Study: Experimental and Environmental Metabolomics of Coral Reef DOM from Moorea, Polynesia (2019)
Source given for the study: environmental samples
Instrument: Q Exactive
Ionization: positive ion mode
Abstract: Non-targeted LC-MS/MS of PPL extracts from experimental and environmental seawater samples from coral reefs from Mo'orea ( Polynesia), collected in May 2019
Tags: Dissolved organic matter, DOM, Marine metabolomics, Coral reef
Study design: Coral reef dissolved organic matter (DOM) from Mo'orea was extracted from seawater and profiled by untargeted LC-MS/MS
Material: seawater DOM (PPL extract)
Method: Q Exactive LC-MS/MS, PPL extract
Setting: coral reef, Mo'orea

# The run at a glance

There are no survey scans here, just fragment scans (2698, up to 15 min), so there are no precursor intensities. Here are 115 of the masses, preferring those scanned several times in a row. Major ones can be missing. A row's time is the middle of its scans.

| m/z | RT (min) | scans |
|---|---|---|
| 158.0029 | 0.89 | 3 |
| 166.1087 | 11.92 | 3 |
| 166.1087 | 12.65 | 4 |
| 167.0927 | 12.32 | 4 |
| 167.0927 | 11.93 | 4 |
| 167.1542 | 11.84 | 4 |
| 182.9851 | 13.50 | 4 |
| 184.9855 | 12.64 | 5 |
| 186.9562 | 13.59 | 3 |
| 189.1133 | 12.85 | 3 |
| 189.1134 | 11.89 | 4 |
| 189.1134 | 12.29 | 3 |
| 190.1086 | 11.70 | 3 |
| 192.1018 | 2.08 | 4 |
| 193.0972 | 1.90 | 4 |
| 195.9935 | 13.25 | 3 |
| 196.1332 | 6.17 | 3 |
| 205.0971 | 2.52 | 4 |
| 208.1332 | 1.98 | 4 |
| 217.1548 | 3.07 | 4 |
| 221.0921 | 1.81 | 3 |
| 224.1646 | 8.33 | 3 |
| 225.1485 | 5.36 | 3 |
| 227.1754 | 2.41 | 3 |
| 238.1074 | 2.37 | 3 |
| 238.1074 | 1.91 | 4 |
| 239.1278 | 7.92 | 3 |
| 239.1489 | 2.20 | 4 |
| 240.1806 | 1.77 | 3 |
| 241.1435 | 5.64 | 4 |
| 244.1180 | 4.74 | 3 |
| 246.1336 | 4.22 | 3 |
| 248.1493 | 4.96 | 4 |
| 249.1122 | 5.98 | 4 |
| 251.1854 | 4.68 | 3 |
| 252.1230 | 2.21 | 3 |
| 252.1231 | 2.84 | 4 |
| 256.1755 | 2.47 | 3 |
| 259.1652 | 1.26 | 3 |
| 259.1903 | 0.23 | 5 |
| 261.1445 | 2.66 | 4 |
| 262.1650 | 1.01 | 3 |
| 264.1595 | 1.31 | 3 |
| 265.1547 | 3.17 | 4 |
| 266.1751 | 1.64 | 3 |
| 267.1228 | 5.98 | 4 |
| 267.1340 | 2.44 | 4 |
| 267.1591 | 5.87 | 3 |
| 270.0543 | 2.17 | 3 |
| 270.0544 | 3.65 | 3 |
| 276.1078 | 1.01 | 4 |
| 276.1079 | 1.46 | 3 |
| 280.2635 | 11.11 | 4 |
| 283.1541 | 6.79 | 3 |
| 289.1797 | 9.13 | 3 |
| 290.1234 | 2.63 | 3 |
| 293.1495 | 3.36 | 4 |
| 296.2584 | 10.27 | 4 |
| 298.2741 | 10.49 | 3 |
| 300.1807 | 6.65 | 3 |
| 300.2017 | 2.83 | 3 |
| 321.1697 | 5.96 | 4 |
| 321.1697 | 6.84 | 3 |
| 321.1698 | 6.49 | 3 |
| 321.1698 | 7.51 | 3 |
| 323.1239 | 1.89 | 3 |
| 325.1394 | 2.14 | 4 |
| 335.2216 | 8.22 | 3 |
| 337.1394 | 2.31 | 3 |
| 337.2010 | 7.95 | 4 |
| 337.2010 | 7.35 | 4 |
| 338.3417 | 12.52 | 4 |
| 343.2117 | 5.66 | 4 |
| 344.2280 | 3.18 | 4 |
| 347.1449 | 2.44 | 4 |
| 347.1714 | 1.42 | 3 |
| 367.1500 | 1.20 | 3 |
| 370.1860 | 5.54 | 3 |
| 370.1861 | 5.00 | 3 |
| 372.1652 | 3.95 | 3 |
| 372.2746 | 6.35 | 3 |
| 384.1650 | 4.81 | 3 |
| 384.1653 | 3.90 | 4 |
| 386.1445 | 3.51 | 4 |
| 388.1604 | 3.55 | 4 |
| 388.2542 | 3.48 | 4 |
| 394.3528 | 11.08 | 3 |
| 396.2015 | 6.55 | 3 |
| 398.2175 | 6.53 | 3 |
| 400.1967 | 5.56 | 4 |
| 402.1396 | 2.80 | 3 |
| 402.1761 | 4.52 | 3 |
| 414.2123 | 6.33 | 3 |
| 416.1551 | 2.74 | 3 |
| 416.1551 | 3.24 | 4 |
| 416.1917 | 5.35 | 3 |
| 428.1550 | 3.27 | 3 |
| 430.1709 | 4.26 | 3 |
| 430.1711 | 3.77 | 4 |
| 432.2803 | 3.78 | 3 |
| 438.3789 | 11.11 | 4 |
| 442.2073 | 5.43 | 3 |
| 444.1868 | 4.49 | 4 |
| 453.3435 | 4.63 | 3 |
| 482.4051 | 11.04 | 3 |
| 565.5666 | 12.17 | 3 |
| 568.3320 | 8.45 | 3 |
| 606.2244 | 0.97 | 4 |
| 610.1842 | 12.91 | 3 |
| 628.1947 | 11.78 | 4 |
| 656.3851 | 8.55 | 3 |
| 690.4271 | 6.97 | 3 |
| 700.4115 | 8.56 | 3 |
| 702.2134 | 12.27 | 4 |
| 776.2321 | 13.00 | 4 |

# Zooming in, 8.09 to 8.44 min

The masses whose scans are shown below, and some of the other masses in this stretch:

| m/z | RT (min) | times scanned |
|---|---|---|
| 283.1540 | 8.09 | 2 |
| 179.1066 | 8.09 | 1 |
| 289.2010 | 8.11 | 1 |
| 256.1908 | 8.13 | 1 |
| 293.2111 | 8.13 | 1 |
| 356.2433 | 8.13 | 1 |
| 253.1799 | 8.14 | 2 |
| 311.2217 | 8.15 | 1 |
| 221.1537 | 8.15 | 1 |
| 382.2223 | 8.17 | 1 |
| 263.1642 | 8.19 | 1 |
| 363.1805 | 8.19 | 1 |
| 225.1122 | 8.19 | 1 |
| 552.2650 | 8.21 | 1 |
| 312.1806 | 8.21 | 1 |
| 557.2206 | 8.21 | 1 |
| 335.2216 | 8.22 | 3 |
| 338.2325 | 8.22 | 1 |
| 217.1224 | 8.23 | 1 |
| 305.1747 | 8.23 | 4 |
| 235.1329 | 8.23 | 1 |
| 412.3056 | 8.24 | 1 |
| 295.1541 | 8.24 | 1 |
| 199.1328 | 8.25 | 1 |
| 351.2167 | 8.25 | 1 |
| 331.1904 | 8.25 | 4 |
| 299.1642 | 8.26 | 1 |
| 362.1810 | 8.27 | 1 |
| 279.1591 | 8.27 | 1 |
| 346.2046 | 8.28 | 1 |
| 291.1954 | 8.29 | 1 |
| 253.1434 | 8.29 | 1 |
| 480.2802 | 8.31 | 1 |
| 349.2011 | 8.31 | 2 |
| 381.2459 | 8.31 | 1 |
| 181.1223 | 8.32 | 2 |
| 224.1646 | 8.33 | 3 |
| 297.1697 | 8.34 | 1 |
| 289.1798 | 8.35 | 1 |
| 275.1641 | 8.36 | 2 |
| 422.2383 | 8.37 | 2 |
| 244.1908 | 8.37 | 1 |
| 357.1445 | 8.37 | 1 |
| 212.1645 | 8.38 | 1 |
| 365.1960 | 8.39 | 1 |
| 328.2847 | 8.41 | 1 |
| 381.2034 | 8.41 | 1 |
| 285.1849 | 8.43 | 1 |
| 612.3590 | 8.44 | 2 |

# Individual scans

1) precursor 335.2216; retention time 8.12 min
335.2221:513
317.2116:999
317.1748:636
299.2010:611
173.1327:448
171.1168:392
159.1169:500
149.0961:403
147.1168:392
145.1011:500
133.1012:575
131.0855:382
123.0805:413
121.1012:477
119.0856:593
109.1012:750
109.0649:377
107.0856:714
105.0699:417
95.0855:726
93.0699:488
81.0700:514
Peaks explained: 317.2116 C20H29O3+, 109.1012 C8H13+, 107.0856 C8H11+, 95.0855 C7H11+. Ion C20H31O4+, likely [M+H]+ of C20H30O4; structure open.
Possible structures for C20H30O4 [M+H]+ (probability):
- trochelioid B, CC1=CCCC(C)(O)C(O)CCC(C)=CC2OC(=O)C(C)=C2CC1 4%
- CC1=CC2OC(=O)C(C)=C2CCC(C)C2CCC(C)(O)C(CC1)O2 3%
- 1,4-Dihydroxycembra-2E,7E,11Z-trien-20,10-olide (3), CC1=CCCC(C)(O)C=CC(O)(C(C)C)CCC2=CC(C1)OC2=O 3%
- other 90%

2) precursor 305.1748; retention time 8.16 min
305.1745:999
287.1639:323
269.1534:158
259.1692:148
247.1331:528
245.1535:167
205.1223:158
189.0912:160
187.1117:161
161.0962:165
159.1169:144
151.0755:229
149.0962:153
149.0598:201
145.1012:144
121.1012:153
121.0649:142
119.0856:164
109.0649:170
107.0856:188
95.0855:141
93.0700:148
Fragment formulas: 287.1639 C18H23O3+, 247.1331 C15H19O3+, 151.0755 C9H11O2+. The ion is C18H25O4+.

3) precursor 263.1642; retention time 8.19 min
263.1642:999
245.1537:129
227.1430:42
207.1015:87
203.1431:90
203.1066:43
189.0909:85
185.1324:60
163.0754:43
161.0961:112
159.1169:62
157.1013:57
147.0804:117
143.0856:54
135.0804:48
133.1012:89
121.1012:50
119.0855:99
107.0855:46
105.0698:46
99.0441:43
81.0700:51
Fragment formulas: 245.1537 C16H21O2+, 147.0804 C10H11O+. The ion is C16H23O3+.

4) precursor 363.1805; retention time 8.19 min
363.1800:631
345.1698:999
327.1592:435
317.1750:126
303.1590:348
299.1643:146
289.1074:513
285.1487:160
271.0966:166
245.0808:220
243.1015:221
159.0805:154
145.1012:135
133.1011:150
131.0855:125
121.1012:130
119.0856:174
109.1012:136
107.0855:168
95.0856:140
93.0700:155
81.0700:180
Ion C20H27O6+, likely [M+H]+ of C20H26O6; structure open.

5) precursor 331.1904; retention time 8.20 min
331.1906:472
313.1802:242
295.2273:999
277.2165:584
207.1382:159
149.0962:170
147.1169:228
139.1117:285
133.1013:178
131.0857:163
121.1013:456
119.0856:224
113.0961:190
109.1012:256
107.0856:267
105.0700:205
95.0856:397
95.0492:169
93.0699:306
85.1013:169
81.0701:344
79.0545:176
Mass differences fit H2O to 313.1802. Fragments: 95.0856 C7H11+, 81.0701 C6H9+. The ion is C20H27O4+.

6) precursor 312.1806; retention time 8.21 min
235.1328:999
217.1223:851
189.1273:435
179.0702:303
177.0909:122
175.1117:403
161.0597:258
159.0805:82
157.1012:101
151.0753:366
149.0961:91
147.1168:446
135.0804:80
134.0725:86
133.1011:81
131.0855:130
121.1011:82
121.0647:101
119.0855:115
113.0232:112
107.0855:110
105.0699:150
Assigned product ions: 235.1328 C14H19O3+, 217.1223 C14H17O2+. The ion is C16H26NO5+.

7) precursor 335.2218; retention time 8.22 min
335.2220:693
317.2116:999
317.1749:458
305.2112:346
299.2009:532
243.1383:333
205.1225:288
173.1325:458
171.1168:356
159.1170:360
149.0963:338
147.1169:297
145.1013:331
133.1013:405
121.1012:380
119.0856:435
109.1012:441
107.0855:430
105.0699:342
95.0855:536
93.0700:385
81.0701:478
Fragments: 317.2116 C20H29O3+, 95.0855 C7H11+. Ion C20H31O4+, likely [M+H]+ of C20H30O4; structure open.

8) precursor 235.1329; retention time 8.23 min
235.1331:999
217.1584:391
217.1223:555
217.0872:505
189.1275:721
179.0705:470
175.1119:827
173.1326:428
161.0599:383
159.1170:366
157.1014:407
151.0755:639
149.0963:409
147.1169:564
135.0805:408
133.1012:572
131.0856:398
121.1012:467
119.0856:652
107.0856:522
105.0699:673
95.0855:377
Peaks explained: 189.1275 C13H17O+, 175.1119 C12H15O+, 105.0699 C8H9+. The ion is C14H19O3+.

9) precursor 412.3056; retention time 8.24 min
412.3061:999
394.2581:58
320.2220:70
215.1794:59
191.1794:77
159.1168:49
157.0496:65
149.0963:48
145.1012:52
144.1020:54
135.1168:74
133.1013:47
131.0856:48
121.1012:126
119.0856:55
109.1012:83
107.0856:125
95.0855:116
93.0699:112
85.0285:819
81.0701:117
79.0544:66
Fragment formulas: 107.0856 C8H11+, 95.0855 C7H11+, 85.0285 C4H5O2+, 81.0701 C6H9+. acylcarnitine; CAR 16:2;O; C23H41NO5; [M+H]+.

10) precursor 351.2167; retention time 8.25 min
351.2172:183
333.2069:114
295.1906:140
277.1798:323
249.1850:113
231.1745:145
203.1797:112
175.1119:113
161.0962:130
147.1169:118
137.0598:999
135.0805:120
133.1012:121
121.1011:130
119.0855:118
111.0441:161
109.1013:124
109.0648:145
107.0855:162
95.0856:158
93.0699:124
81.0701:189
Fragments: 277.1798 C17H25O3+, 137.0598 C8H9O2+, 111.0441 C6H7O2+, 107.0855 C8H11+, 95.0856 C7H11+, 81.0701 C6H9+. The ion is C20H31O5+.

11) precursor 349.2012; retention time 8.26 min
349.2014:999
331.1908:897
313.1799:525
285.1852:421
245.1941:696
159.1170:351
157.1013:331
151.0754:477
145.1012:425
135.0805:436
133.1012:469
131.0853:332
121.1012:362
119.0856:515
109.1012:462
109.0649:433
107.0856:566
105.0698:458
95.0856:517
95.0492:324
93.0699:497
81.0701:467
Assigned product ions: 331.1908 C20H27O4+, 313.1799 C20H25O3+, 107.0856 C8H11+, 95.0856 C7H11+. The ion is C20H29O5+.

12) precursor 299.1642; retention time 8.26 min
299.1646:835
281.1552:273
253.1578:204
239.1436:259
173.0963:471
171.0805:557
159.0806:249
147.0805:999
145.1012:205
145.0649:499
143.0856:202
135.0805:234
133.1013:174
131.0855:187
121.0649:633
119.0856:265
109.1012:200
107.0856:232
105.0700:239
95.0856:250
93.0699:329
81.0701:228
Assigned ions: 171.0805 C12H11O+, 147.0805 C10H11O+, 145.0649 C10H9O+, 121.0649 C8H9O+. The ion is C19H23O3+.

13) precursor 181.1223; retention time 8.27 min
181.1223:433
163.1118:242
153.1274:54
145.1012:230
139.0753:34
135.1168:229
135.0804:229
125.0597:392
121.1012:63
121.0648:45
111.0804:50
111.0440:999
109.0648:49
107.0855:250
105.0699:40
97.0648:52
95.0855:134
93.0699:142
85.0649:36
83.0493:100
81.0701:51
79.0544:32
The ion is C11H17O2+.

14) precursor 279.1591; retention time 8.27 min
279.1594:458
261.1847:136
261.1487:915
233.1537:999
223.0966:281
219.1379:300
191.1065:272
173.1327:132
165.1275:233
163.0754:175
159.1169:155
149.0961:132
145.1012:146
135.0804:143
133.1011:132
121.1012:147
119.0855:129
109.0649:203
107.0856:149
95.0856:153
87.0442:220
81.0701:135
Assigned product ions: 261.1487 C16H21O3+, 233.1537 C15H21O2+. Ion C16H23O4+, likely [M+H]+ of C16H22O4; structure open.

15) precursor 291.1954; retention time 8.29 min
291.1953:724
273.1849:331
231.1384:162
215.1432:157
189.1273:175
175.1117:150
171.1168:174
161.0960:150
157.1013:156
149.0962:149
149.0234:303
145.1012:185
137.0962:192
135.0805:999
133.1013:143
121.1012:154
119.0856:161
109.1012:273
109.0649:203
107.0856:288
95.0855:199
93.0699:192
Assigned ions: 273.1849 C18H25O2+, 149.0234 C8H5O3+, 135.0805 C9H11O+, 107.0856 C8H11+. Ion C18H27O3+, likely [M+H]+ of C18H26O3; structure open.
Possible structures for C18H26O3 [M+H]+ (probability):
- 15,16-bisnor-13-oxo-8(17),11Elabdadien-19-oic acid, C=C1CCC2C(C)(C(=O)O)CCCC2(C)C1C=CC(C)=O 9%
- CC(=O)C=CC=C(C)C=CC12OC1(C)CC(O)CC2(C)C (in silico) 4%
- other 87%

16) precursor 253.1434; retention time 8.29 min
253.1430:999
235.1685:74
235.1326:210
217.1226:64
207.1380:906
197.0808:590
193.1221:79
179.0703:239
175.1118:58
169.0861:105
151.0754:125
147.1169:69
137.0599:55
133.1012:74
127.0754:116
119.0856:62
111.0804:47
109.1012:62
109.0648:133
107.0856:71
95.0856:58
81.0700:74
Fragment formulas: 207.1380 C13H19O2+, 197.0808 C10H13O4+, 179.0703 C10H11O3+. Ion C14H21O4+, likely [M+H]+ of C14H20O4; structure open.

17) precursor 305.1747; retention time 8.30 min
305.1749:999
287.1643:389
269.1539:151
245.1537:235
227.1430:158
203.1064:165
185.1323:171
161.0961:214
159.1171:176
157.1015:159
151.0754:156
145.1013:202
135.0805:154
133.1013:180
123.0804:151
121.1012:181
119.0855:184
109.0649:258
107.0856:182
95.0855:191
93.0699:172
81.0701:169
Assigned product ions: 287.1643 C18H23O3+, 245.1537 C16H21O2+, 161.0961 C11H13O+, 109.0649 C7H9O+. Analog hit: parthenolide | C=C1C(=O)OC2C1CCC(C)=CCCC1(C)OC21 | [M+H]+ | delta +56.0262 | +C3H4O. (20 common, 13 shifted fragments) Ion C18H25O4+, neutral C18H24O4. The link is tentative.

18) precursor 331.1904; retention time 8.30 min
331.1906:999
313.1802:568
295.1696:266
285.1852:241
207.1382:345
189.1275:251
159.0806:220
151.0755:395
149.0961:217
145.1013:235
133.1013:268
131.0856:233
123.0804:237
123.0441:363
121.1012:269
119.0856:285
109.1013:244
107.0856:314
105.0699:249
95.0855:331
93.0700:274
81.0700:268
Assigned product ions: 313.1802 C20H25O3+, 151.0755 C9H11O2+, 123.0441 C7H7O2+. The ion is C20H27O4+.

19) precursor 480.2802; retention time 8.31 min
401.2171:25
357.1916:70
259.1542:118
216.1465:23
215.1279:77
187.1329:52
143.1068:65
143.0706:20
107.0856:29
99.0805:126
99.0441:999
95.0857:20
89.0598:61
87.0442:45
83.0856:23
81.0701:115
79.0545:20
Assigned ions: 259.1542 C13H23O5+, 215.1279 C11H19O4+, 143.1068 C8H15O2+, 99.0805 C6H11O+, 99.0441 C5H7O2+, 81.0701 C6H9+. Ion C22H42NO10+, likely [M+NH4]+ of C22H38O10; structure open.

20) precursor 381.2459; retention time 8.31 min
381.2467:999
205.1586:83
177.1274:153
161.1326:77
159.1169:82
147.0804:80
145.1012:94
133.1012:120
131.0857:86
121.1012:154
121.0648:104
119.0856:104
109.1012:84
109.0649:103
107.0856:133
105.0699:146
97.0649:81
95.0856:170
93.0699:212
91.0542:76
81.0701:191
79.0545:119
Formula candidates: C22H37O3S+, score 0.56. Assuming C22H37O3S+: fragments: 93.0699 C7H9+, 81.0701 C6H9+.

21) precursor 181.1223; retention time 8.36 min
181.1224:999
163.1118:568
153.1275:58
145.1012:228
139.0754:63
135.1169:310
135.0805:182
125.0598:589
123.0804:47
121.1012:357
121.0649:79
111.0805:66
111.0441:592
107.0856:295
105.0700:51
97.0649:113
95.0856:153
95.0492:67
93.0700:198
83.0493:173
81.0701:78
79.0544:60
Fragment formulas: 125.0598 C7H9O2+, 111.0441 C6H7O2+. Ion C11H17O2+, likely [M+H]+ of C11H16O2; structure open.

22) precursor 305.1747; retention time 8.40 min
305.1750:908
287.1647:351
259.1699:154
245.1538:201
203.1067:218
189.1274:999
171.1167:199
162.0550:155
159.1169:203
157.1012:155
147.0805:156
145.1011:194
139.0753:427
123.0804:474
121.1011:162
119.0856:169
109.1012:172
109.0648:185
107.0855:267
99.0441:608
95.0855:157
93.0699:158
Peaks explained: 189.1274 C13H17O+, 99.0441 C5H7O2+. The ion is C18H25O4+.

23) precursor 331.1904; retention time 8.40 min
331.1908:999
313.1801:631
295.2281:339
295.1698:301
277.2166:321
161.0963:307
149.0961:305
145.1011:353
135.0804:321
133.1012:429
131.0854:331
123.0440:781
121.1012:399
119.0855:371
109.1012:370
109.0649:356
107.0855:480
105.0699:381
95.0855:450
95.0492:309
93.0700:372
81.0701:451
Assigned ions: 313.1801 C20H25O3+, 123.0440 C7H7O2+, 107.0855 C8H11+, 81.0701 C6H9+. The ion is C20H27O4+.

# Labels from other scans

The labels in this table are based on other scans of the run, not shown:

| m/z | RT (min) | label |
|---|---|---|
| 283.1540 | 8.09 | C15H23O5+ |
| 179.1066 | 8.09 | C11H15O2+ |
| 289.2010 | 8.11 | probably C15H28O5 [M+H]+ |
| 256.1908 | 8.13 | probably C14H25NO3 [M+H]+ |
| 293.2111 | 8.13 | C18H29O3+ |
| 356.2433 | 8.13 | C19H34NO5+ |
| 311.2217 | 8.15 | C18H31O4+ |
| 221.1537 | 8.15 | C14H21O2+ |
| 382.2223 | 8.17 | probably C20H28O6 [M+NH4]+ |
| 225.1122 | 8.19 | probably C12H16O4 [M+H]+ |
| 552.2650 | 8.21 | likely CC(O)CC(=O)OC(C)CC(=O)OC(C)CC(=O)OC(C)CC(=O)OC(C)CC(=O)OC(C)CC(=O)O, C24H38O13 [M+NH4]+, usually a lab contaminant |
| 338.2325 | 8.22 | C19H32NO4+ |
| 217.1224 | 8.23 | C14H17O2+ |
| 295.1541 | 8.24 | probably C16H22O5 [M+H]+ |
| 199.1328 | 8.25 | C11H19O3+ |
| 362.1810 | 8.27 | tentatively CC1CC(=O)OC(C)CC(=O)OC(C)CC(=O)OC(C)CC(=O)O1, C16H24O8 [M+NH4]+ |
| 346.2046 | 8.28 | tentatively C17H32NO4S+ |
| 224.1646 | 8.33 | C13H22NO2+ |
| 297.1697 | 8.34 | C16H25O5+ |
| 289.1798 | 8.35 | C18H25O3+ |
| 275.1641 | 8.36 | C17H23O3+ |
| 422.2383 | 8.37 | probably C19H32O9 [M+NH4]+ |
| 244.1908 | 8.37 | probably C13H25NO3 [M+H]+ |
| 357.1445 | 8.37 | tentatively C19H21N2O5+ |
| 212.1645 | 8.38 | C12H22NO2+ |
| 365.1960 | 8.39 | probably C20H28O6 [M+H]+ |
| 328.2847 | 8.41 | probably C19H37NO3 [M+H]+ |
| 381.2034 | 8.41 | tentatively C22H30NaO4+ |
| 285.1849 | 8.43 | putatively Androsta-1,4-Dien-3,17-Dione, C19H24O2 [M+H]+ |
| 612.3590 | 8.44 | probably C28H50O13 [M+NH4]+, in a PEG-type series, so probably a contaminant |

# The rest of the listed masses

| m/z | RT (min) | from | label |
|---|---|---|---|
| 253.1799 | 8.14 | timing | probably [M+H-2H2O]+ of the molecule that gives 289.2010 (C15H28O5) |
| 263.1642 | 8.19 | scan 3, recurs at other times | C16H23O3+ (perhaps background, or a peak's tail) |
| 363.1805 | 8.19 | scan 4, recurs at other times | probably C20H26O6 [M+H]+ (perhaps background, or a peak's tail) |
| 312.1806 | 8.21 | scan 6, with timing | probably [M+NH4]+ of the molecule that gives 295.1541 (C16H22O5) |
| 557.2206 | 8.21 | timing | probably [M+Na]+ of the molecule that gives 552.2650 (C24H38O13), usually a lab contaminant |
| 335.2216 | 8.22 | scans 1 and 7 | probably C20H30O4 [M+H]+ |
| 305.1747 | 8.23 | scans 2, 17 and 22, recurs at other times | probably C18H24O4 [M+H]+ (perhaps background, or a peak's tail) |
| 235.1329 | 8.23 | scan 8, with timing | probably [M+H-H2O]+ of the molecule that gives 253.1434 (C14H20O4) |
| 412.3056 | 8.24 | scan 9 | CAR 16:2;O, C23H41NO5 [M+H]+ |
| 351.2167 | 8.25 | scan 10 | C20H31O5+ |
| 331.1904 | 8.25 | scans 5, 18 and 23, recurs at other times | C20H27O4+ (perhaps background, or a peak's tail) |
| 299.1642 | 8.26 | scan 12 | C19H23O3+ |
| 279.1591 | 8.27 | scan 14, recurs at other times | probably C16H22O4 [M+H]+ (perhaps background, or a peak's tail) |
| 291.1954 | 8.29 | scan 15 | probably C18H26O3 [M+H]+ |
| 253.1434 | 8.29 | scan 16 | probably C14H20O4 [M+H]+ |
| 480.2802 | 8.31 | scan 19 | probably C22H38O10 [M+NH4]+ |
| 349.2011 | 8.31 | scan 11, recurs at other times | C20H29O5+ (perhaps background, or a peak's tail) |
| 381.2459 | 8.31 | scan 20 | unlabelled |
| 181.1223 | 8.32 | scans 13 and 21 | probably C11H16O2 [M+H]+ |

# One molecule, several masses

- At 8.11 min, 2 masses probably come from one molecule, C15H28O5: 289.2010 [M+H]+ and 253.1799 [M+H-2H2O]+.
- At 8.21 min, 2 masses probably come from one molecule, likely CC(O)CC(=O)OC(C)CC(=O)OC(C)CC(=O)OC(C)CC(=O)OC(C)CC(=O)OC(C)CC(=O)O (C24H38O13), usually a lab contaminant: 552.2650 [M+NH4]+ and 557.2206 [M+Na]+.
- At 8.24 min, 2 masses probably come from one molecule, C16H22O5: 295.1541 [M+H]+ and 312.1806 [M+NH4]+.
- At 8.29 min, 2 masses probably come from one molecule, C14H20O4: 253.1434 [M+H]+ and 235.1329 [M+H-H2O]+.